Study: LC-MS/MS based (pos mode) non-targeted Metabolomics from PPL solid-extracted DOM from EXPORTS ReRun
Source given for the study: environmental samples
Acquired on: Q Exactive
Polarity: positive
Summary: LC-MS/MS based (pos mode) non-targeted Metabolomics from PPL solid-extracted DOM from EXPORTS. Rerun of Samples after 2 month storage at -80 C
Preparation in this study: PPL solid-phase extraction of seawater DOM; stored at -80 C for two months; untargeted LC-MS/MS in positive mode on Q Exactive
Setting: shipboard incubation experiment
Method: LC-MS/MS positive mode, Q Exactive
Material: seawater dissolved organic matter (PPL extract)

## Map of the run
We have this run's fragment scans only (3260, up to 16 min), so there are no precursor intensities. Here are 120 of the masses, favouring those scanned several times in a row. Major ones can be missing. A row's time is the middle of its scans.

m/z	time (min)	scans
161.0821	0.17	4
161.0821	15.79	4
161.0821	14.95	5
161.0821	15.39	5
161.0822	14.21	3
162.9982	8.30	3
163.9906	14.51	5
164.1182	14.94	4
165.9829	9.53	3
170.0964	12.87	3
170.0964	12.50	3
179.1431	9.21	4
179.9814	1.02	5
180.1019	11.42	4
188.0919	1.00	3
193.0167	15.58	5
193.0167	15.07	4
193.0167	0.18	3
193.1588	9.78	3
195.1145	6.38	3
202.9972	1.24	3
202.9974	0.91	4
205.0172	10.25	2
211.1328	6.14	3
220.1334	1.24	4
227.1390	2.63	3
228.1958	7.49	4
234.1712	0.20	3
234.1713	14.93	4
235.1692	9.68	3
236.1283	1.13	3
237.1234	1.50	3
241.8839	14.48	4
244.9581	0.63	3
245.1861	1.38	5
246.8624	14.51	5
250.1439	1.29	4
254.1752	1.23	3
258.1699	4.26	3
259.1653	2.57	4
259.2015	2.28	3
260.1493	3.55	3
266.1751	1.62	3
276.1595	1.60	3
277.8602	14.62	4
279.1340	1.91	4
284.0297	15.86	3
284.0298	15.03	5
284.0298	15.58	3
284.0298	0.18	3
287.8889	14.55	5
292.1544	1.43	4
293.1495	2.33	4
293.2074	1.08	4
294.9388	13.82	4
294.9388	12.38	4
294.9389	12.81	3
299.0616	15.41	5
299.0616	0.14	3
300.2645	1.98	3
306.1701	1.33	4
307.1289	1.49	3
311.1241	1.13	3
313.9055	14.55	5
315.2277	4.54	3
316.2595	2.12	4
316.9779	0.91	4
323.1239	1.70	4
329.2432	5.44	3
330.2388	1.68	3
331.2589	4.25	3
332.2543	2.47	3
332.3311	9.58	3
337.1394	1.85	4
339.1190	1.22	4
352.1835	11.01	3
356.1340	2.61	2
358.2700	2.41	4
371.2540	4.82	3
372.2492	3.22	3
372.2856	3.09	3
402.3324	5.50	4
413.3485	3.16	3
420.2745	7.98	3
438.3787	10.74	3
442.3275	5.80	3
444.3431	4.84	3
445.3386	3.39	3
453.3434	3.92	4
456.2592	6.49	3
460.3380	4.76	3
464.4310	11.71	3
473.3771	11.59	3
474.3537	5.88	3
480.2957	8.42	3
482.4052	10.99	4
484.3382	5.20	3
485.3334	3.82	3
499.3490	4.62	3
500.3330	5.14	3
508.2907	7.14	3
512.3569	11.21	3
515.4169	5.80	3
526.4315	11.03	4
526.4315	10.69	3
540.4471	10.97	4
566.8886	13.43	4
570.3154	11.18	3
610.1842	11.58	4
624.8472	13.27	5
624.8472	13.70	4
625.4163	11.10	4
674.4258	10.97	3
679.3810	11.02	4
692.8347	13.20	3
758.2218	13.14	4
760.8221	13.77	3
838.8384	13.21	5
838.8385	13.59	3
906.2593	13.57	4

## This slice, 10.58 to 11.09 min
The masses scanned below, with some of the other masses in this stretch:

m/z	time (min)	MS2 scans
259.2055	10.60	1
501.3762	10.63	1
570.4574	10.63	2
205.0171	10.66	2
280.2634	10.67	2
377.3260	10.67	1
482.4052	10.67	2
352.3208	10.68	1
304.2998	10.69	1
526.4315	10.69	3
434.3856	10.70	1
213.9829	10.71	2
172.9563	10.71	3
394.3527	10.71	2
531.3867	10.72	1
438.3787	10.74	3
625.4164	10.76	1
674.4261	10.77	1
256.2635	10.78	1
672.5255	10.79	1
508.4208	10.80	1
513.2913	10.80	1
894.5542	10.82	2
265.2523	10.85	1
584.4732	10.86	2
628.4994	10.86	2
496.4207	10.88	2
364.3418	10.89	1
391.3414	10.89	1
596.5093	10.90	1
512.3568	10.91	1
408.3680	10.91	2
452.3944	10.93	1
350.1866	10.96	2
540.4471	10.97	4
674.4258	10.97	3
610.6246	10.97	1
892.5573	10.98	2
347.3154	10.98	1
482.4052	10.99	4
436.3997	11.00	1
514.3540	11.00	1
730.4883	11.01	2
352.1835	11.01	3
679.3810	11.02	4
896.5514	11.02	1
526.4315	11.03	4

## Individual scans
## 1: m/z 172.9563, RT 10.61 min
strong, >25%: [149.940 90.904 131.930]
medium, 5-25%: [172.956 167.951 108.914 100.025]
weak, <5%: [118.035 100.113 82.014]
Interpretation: Reads as inorganic or metal-containing ion.

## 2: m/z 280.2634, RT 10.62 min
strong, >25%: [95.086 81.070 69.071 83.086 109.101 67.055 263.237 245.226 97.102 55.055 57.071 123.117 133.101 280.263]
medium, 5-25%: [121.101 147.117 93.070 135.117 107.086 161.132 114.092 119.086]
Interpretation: A weak lead: FA 18:2 amide, C18H33NO, [M+H]+.
Peak assignments: 280.263: precursor; 263.237: C18H31O+ (loss of NH3); 245.226: C18H29+ (loss of H2O + NH3); 147.117: C11H15+; 135.117: C10H15+; 133.101: C10H13+; 123.117: C9H15+; 121.101: C9H13+; 119.086: C9H11+; 114.092: C6H12NO+; 109.101: C8H13+; 107.086: C8H11+; 97.102: C7H13+; 95.086: C7H11+; 93.070: C7H9+; 83.086: C6H11+; 81.070: C6H9+; 69.071: C5H9+; 67.055: C5H7+; 57.071: C4H9+; 55.055: C4H7+

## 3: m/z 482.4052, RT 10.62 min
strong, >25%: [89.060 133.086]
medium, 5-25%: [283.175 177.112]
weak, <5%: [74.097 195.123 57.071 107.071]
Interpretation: C25H56NO7+; most likely C25H52O7 as [M+NH4]+. No structure assigned. Class: Organooxygen compounds.
Candidates for C25H52O7 [M+NH4]+, with the chance of each: 27% CCCCCCCCCCCCCOCCOCCOCCOCCOCCOCCO; 8% CCCCCCCCCCCC(C)OCCOCCOCCOCCOCCOCCO (in silico); 65% none of these
Peak assignments: 283.175: C12H27O7+

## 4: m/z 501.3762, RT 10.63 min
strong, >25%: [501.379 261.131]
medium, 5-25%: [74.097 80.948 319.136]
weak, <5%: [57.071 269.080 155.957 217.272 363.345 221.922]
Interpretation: C26H54NaO7+; most likely C26H54O7 as [M+Na]+. No structure assigned.
Candidates for C26H54O7 [M+Na]+, with the chance of each: 33% CCCCCCCCCCCCCCC(O)COCCOCCOCCOCCOCCO; 14% 3,6,9,12,15,18-Hexaoxadotriacontan-1-ol, CCCCCCCCCCCCCCOCCOCCOCCOCCOCCOCCO; 53% none of these
Peak assignments: 501.379: precursor; 261.131: C10H22NaO6+; 57.071: C4H9+

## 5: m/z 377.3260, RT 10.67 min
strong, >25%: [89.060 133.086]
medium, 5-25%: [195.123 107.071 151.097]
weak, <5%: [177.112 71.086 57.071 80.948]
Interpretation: [M+H]+ of C21H44O5; a weak lead is 2-[2-[2-(2-tridecoxyethoxy)ethoxy]ethoxy]ethanol, CCCCCCCCCCCCCOCCOCCOCCOCCO or something close to it. Class: Organooxygen compounds.
Peak assignments: 195.123: C8H19O5+; 151.097: C6H15O4+; 107.071: C4H11O3+; 71.086: C5H11+; 57.071: C4H9+

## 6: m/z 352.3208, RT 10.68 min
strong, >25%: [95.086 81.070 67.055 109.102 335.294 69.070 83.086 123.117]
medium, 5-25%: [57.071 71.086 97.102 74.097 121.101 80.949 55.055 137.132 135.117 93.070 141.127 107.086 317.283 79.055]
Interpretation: A weak lead: FA 22:3, C22H38O2, [M+NH4]+.
Peak assignments: 141.127: C9H17O+; 137.132: C10H17+; 135.117: C10H15+; 123.117: C9H15+; 121.101: C9H13+; 109.102: C8H13+; 107.086: C8H11+; 97.102: C7H13+; 95.086: C7H11+; 93.070: C7H9+; 83.086: C6H11+; 81.070: C6H9+; 79.055: C6H7+; 71.086: C5H11+; 69.070: C5H9+; 67.055: C5H7+; 57.071: C4H9+; 55.055: C4H7+

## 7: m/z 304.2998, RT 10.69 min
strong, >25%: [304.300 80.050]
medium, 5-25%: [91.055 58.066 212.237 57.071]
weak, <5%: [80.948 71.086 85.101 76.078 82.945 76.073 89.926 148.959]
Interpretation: Likely Benzododecinium, CCCCCCCCCCCC[N+](C)(C)Cc1ccccc1 or a close isomer (C21H38N, [M]+).
Peak assignments: 304.300: precursor; 212.237: C14H30N+ (loss of C7H8); 91.055: C7H7+; 85.101: C6H13+; 80.050: C5H6N+; 71.086: C5H11+; 58.066: C3H8N+; 57.071: C4H9+

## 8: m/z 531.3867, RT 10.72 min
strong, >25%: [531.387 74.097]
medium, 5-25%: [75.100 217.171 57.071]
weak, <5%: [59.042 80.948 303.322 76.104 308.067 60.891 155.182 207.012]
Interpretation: Ion formula C27H56NaO8+; adduct and structure open. This ion alone may not settle the call.

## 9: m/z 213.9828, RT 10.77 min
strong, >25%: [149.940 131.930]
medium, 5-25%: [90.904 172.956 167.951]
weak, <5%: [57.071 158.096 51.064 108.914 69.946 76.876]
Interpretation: Reads as inorganic or metal-containing ion.

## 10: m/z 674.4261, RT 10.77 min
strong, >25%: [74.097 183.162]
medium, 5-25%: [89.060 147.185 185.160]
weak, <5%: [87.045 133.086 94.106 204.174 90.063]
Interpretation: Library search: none. Candidate ion formulas, none certain: C38H60NO9+ 0.64. The first would be C38H59NO9 as [M+H]+. Assuming C38H60NO9+: assigned product ions: 87.045 C4H7O2+, 74.097 C4H12N+.

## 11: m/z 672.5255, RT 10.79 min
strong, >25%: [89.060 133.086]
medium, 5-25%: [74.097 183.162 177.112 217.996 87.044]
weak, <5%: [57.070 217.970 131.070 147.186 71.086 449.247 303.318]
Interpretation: Tentative composition C34H74NO11+.
Peak assignments: 177.112: C8H17O4+; 133.086: C6H13O3+; 89.060: C4H9O2+; 87.044: C4H7O2+; 57.070: C4H9+

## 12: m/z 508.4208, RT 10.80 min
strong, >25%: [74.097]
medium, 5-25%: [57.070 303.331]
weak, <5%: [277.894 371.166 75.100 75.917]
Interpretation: Tentative composition C27H58NO7+. This ion alone may not settle the call.
Peak assignments: 74.097: C4H12N+; 57.070: C4H9+

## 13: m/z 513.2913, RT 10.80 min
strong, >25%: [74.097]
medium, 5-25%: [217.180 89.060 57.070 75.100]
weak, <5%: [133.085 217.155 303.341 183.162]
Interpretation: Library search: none. Formula: undetermined. Fragments with one fitting formula: 89.060 C4H9O2+, 74.097 C4H12N+, 57.070 C4H9+.

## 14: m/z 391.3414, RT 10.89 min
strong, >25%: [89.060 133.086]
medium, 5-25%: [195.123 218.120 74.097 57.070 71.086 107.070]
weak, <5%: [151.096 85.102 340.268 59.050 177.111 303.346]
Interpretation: Likely 2-[2-[2-(2-tetradecoxyethoxy)ethoxy]ethoxy]ethanol, CCCCCCCCCCCCCCOCCOCCOCCOCCO or a close isomer (C22H46O5, [M+H]+). Class: Organooxygen compounds.
Peak assignments: 195.123: C8H19O5+; 107.070: C4H11O3+; 71.086: C5H11+; 57.070: C4H9+

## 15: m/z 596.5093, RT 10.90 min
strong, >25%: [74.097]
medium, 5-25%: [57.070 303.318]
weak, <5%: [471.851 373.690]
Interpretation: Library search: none. Formula: undetermined. Fragments with one fitting formula: 74.097 C4H12N+, 57.070 C4H9+.

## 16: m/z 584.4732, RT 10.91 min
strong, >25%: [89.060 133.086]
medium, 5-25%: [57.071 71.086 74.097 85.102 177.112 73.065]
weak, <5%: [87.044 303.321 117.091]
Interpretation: [M+NH4]+ of C30H62O9; a weak lead is CCCCCCCCCCCCCCOCCOCCOCCOCCOCCOCCOCCOCCO or something close to it.
Peak assignments: 177.112: C8H17O4+; 133.086: C6H13O3+; 89.060: C4H9O2+; 87.044: C4H7O2+; 85.102: C6H13+; 73.065: C4H9O+; 71.086: C5H11+; 57.071: C4H9+

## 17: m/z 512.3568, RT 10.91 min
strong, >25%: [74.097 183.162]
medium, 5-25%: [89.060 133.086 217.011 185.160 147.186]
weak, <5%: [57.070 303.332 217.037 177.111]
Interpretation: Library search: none. Candidate ion formulas, none certain: C28H50NO7+ 0.10. Fragments with one fitting formula: 133.086 C6H13O3+, 89.060 C4H9O2+, 74.097 C4H12N+.

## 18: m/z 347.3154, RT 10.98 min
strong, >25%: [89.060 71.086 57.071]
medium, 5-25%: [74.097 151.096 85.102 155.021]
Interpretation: [M+H]+ of C20H42O4; a weak lead is 2-[2-(2-tetradecoxyethoxy)ethoxy]ethanol, CCCCCCCCCCCCCCOCCOCCOCCO or something close to it.
Peak assignments: 151.096: C6H15O4+; 85.102: C6H13+; 71.086: C5H11+; 57.071: C4H9+

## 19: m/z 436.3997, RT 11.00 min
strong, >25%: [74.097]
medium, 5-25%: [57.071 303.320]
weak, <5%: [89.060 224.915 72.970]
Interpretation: Tentative composition C24H54NO5+. Class: Organooxygen compounds.
Peak assignments: 57.071: C4H9+

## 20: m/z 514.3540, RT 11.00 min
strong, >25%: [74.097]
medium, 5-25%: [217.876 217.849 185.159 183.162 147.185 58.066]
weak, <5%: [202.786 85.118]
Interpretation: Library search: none. Formula: undetermined. Fragments with one fitting formula: 74.097 C4H12N+.

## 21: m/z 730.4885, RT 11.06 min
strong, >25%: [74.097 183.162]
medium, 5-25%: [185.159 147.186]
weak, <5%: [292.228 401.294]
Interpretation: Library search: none. Candidate ion formulas, none certain: C42H68NO9+ 0.59. The first would be C42H67NO9 as [M+H]+. Fragments with one fitting formula: 74.097 C4H12N+.

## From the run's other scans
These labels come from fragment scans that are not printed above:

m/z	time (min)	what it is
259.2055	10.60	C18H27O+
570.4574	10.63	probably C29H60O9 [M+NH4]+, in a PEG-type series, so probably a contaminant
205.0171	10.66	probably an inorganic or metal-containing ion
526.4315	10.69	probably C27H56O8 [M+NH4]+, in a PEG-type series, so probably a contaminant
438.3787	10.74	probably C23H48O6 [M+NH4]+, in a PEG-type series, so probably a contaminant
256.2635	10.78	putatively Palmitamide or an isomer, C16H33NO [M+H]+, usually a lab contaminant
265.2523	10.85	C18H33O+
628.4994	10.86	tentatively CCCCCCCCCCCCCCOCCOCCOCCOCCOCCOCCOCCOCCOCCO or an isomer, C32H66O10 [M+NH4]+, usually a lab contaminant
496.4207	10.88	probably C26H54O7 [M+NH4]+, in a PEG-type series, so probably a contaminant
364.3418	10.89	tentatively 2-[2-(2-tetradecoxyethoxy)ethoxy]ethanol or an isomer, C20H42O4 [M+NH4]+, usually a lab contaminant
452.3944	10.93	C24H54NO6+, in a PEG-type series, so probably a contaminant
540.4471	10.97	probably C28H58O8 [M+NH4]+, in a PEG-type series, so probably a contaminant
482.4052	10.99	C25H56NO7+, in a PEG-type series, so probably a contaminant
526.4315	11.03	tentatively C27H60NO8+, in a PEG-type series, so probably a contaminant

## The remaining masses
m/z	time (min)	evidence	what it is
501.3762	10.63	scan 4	probably C26H54O7 [M+Na]+
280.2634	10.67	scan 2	tentatively FA 18:2 amide, C18H33NO [M+H]+
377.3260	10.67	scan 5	tentatively 2-[2-[2-(2-tridecoxyethoxy)ethoxy]ethoxy]ethanol or an isomer, C21H44O5 [M+H]+, usually a lab contaminant
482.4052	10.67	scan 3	probably C25H52O7 [M+NH4]+, in a PEG-type series, so probably a contaminant
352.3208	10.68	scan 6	tentatively FA 22:3, C22H38O2 [M+NH4]+
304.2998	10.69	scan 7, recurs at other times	likely Benzododecinium or an isomer, C21H38N [M]+, usually a lab contaminant (perhaps background, or a peak's tail)
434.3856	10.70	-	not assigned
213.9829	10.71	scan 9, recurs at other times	probably an inorganic or metal-containing ion (perhaps background, or a peak's tail)
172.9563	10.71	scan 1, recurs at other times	probably an inorganic or metal-containing ion (perhaps background, or a peak's tail)
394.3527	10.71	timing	probably [M+NH4]+ of the molecule that gives 377.3260 (C21H44O5), usually a lab contaminant
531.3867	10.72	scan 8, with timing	probably [M+Na]+ of the molecule that gives 526.4315 (C27H56O8), in a PEG-type series, so probably a contaminant
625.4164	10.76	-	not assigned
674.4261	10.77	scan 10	not assigned
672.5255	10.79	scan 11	tentatively C34H74NO11+, in a PEG-type series, so probably a contaminant
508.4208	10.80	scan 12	tentatively C27H58NO7+
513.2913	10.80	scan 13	not assigned
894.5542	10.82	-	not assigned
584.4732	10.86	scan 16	tentatively CCCCCCCCCCCCCCOCCOCCOCCOCCOCCOCCOCCOCCO or an isomer, C30H62O9 [M+NH4]+, usually a lab contaminant
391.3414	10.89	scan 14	likely 2-[2-[2-(2-tetradecoxyethoxy)ethoxy]ethoxy]ethanol or an isomer, C22H46O5 [M+H]+, usually a lab contaminant
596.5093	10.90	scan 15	not assigned
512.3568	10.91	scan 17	not assigned
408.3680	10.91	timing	probably [M+NH4]+ of the molecule that gives 391.3414 (C22H46O5), usually a lab contaminant
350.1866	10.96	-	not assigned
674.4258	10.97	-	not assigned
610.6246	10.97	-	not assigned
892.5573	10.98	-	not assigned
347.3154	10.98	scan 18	tentatively 2-[2-(2-tetradecoxyethoxy)ethoxy]ethanol or an isomer, C20H42O4 [M+H]+, usually a lab contaminant
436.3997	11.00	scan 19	tentatively C24H54NO5+
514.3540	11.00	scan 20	not assigned
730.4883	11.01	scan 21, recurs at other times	not assigned (perhaps background, or a peak's tail)
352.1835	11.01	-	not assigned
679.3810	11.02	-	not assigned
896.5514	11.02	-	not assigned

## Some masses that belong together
- At 10.67 min, 2 masses probably come from one molecule, tentatively 2-[2-[2-(2-tridecoxyethoxy)ethoxy]ethoxy]ethanol or an isomer (C21H44O5), usually a lab contaminant: 377.3260 [M+H]+ and 394.3527 [M+NH4]+.
- At 10.69 min, 2 masses probably come from one molecule, C27H56O8, in a PEG-type series, so probably a contaminant: 526.4315 [M+NH4]+ and 531.3867 [M+Na]+.
- At 10.89 min, 2 masses probably come from one molecule, likely 2-[2-[2-(2-tetradecoxyethoxy)ethoxy]ethoxy]ethanol or an isomer (C22H46O5), usually a lab contaminant: 391.3414 [M+H]+ and 408.3680 [M+NH4]+.